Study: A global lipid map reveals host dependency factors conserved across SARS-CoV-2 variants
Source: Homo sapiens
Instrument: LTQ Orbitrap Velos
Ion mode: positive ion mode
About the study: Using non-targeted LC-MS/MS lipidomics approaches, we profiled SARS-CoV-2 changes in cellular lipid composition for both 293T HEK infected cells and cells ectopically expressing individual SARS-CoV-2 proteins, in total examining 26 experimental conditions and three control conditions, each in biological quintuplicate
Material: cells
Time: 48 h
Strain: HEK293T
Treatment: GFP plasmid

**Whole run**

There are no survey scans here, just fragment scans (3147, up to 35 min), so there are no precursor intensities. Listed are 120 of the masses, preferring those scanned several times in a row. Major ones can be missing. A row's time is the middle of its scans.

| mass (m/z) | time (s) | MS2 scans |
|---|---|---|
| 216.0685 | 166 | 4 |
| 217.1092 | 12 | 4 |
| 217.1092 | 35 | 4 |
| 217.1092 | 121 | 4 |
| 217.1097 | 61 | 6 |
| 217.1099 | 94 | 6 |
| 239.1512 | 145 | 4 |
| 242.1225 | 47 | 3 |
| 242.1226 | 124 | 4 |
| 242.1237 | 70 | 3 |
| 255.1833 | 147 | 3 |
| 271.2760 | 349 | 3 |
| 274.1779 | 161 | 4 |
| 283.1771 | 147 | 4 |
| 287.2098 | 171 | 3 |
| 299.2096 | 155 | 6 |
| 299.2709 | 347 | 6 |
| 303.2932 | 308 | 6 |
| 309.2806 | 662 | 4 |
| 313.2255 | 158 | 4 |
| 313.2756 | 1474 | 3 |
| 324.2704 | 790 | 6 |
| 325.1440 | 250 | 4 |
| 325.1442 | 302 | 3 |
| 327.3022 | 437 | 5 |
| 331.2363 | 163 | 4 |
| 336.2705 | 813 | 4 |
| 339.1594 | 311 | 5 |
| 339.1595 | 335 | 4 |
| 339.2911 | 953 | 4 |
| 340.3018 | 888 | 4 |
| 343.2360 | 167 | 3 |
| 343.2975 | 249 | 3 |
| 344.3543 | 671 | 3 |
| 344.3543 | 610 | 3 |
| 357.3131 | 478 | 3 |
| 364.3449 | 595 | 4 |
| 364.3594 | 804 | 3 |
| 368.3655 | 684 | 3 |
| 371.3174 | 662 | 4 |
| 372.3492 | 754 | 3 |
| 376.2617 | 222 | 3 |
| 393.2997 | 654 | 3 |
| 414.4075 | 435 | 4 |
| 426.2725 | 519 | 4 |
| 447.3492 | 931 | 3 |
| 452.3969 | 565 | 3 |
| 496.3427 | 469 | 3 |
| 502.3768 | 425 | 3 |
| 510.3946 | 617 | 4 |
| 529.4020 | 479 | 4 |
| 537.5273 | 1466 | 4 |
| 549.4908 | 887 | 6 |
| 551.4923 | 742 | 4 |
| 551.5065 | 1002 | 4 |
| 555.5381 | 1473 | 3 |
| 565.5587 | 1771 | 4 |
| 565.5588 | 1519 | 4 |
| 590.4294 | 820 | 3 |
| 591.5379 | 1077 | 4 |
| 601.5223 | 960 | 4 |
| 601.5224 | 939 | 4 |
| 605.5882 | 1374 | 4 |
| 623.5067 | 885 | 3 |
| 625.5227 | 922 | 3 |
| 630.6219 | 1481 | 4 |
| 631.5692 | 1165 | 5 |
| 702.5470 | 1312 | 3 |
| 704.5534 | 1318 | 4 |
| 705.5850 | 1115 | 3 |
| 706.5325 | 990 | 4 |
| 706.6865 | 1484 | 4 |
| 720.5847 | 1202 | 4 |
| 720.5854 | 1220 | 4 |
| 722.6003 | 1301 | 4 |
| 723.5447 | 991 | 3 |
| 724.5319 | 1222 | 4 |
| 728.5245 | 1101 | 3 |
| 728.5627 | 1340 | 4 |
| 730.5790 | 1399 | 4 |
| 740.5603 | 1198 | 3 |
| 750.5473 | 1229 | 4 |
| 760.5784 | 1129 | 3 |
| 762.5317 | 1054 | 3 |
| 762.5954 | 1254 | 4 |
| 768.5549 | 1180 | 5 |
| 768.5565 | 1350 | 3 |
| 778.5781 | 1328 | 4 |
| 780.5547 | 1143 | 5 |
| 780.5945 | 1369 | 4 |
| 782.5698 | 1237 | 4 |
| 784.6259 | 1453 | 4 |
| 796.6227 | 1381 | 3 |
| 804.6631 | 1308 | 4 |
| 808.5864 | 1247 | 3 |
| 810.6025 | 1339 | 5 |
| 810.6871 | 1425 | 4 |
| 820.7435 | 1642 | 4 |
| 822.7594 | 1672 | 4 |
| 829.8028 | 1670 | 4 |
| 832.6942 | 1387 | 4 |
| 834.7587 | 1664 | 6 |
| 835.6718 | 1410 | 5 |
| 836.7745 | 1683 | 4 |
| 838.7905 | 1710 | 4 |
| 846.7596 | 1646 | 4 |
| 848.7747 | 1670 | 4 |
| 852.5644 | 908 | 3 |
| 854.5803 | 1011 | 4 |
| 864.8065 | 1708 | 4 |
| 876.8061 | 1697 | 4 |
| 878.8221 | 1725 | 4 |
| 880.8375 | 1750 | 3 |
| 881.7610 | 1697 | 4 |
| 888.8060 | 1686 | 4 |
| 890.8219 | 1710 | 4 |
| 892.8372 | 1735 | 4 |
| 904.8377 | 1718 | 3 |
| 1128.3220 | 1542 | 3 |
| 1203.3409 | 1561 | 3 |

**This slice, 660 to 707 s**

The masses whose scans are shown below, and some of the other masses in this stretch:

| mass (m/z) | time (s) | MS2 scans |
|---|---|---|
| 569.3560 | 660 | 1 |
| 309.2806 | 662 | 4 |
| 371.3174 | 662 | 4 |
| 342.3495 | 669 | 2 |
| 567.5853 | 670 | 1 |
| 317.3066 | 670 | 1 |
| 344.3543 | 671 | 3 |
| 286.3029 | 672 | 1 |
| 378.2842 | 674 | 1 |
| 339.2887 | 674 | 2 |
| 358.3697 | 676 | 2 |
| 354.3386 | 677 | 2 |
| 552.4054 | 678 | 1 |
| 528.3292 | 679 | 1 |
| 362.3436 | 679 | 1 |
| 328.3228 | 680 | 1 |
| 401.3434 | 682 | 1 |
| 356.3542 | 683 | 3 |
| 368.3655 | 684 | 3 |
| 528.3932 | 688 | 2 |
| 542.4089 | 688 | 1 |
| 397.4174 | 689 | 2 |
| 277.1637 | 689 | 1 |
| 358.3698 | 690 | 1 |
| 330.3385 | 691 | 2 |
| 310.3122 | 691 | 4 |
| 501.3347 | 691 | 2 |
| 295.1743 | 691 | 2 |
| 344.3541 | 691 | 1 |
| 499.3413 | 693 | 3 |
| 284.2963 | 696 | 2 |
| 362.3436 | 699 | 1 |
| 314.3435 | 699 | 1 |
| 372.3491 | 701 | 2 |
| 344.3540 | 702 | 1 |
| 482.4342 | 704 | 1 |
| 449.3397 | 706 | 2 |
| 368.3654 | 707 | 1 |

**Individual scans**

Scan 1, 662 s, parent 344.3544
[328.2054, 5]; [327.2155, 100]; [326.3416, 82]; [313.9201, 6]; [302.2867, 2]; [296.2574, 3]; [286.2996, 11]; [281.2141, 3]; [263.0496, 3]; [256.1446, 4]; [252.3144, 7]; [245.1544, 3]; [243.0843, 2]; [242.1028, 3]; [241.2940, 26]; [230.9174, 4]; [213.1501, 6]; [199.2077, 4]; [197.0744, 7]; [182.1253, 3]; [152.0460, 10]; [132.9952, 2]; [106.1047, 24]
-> Tentative composition C21H46NO2+. Some main peaks are unassigned, so the spectrum may be mixed.

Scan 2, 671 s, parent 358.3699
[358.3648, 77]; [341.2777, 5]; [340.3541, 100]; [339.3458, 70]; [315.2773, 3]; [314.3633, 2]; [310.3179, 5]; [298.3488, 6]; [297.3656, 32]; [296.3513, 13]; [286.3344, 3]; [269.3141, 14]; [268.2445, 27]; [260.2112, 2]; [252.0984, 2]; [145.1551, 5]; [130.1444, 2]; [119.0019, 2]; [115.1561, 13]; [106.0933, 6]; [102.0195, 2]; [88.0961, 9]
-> Tentative composition C22H48NO2+.

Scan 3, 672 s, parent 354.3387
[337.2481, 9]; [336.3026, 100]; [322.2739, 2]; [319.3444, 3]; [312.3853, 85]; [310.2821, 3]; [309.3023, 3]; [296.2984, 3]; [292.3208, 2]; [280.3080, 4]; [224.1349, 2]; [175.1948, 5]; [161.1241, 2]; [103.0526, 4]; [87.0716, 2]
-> Tentative composition C22H44NO2+. This scan alone may not settle the call.

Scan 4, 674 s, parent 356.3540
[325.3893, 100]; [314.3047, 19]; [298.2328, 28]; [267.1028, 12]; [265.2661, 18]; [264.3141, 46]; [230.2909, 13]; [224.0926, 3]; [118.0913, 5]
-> Tentative composition C22H46NO2+. Some main peaks are unassigned, so the spectrum may be mixed.

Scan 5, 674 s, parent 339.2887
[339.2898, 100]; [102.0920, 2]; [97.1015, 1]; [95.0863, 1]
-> Likely formula C19H40O3 ([M+Na]+, ion C19H40NaO3+). Another ion of the same compound would help confirm this.
Annotated peaks:
  339.2898 = C19H40NaO3+ precursor
  97.1015 = C7H13+
  95.0863 = C7H11+

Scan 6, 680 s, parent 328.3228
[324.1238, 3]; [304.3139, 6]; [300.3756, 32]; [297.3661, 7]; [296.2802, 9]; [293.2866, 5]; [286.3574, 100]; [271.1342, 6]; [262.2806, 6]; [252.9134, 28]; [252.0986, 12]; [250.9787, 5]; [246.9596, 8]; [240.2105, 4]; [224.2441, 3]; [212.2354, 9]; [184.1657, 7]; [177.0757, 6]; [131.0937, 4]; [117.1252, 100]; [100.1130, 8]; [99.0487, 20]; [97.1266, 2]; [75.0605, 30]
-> Tentative composition C20H42NO2+. Some main peaks are unassigned, so the spectrum may be mixed.

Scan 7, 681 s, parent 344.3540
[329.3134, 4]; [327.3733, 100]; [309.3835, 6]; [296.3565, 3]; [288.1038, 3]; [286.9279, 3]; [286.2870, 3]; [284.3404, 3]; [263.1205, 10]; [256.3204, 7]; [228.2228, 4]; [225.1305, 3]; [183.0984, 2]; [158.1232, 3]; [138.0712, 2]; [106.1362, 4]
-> Tentative composition C21H46NO2+. This scan alone may not settle the call. Some main peaks are unassigned, so the spectrum may be mixed.

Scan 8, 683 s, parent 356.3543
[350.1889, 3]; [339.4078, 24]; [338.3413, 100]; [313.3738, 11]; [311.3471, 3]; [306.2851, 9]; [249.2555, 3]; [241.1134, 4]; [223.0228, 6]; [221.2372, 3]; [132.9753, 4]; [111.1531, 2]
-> Tentative composition C22H46NO2+.

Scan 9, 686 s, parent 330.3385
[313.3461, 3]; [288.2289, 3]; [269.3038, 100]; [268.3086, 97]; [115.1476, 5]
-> Tentative composition C20H44NO2+. This scan alone may not settle the call. Some main peaks are unassigned, so the spectrum may be mixed.

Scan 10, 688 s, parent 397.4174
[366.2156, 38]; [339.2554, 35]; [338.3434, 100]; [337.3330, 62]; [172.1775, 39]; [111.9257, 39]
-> Tentative composition C25H53N2O+.

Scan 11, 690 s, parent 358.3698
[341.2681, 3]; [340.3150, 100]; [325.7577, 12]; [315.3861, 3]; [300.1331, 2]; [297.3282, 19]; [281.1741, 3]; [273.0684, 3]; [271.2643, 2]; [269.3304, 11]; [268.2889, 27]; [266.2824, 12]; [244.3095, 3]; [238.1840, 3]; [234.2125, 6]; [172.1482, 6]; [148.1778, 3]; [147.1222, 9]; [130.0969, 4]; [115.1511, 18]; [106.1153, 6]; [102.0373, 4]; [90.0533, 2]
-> Tentative composition C22H48NO2+.

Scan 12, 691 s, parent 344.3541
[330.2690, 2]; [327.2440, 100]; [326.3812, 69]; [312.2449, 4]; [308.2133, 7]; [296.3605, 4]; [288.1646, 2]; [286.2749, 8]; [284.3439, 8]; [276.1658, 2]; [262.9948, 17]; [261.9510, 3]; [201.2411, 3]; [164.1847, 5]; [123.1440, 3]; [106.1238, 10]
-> Tentative composition C21H46NO2+. Some main peaks are unassigned, so the spectrum may be mixed.

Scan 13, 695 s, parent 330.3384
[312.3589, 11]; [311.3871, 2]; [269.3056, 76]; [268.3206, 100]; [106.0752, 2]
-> Tentative composition C20H44NO2+. This scan alone may not settle the call.

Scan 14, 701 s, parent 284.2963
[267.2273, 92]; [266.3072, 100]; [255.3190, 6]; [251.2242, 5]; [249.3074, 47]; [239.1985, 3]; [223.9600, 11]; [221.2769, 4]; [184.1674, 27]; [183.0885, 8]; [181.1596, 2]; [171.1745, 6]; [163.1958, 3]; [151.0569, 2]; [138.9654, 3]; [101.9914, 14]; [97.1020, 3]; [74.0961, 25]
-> Likely formula C18H37NO ([M+H]+, ion C18H38NO+). Some main peaks are unassigned, so the spectrum may be mixed.

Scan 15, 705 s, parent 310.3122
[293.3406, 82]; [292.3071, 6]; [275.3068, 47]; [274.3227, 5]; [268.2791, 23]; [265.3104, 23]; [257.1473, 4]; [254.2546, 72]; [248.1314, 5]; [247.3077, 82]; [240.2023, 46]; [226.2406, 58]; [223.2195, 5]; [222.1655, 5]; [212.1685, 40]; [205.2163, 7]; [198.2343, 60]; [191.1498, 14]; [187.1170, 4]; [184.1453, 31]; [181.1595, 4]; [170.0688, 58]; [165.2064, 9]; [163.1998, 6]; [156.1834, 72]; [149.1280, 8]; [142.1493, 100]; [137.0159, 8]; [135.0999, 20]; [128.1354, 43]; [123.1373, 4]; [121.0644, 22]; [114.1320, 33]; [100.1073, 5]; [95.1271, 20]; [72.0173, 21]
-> Tentative composition C20H40NO+. Some main peaks are unassigned, so the spectrum may be mixed.

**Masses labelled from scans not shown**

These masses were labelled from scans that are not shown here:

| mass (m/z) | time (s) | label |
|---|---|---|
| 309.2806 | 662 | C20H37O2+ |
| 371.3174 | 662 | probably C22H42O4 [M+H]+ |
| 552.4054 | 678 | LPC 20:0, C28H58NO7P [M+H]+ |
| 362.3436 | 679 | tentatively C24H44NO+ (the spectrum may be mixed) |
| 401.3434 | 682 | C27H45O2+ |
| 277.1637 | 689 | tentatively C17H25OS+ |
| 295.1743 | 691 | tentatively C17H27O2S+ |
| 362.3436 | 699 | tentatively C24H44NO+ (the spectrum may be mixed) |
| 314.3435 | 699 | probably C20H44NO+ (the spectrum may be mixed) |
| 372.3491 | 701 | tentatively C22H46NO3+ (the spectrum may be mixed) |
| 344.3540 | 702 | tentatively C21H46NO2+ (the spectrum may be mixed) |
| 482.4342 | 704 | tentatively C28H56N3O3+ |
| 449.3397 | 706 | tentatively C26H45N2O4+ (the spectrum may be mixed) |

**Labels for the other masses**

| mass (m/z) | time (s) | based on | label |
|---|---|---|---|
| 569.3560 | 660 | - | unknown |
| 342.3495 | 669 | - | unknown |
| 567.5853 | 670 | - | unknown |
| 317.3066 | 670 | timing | probably [M+H]+ of the molecule that gives 339.2887 (C19H40O3) |
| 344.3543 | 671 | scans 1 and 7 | tentatively C21H46NO2+ (the spectrum may be mixed) |
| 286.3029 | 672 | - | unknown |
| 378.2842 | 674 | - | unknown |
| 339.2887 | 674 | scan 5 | probably C19H40O3 [M+Na]+ |
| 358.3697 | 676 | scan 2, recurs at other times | tentatively C22H48NO2+ (perhaps background, or a peak's tail) |
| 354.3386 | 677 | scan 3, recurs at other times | tentatively C22H44NO2+ (perhaps background, or a peak's tail) |
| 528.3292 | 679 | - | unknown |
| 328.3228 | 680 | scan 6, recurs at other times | tentatively C20H42NO2+ (the spectrum may be mixed) (perhaps background, or a peak's tail) |
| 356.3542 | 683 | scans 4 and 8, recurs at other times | tentatively C22H46NO2+ (the spectrum may be mixed) (perhaps background, or a peak's tail) |
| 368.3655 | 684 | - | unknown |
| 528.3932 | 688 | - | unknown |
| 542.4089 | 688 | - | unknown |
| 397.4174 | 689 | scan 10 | tentatively C25H53N2O+ |
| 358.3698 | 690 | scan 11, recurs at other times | tentatively C22H48NO2+ (perhaps background, or a peak's tail) |
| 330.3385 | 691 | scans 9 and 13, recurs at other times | tentatively C20H44NO2+ (the spectrum may be mixed) (perhaps background, or a peak's tail) |
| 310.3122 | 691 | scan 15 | tentatively C20H40NO+ (the spectrum may be mixed) |
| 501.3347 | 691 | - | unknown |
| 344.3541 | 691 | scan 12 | tentatively C21H46NO2+ (the spectrum may be mixed) |
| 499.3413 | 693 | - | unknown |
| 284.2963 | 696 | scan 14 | probably C18H37NO [M+H]+ (the spectrum may be mixed) |
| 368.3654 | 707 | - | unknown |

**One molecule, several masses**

- At 674 s, 2 masses probably come from one molecule, C19H40O3: 339.2887 [M+Na]+ and 317.3066 [M+H]+.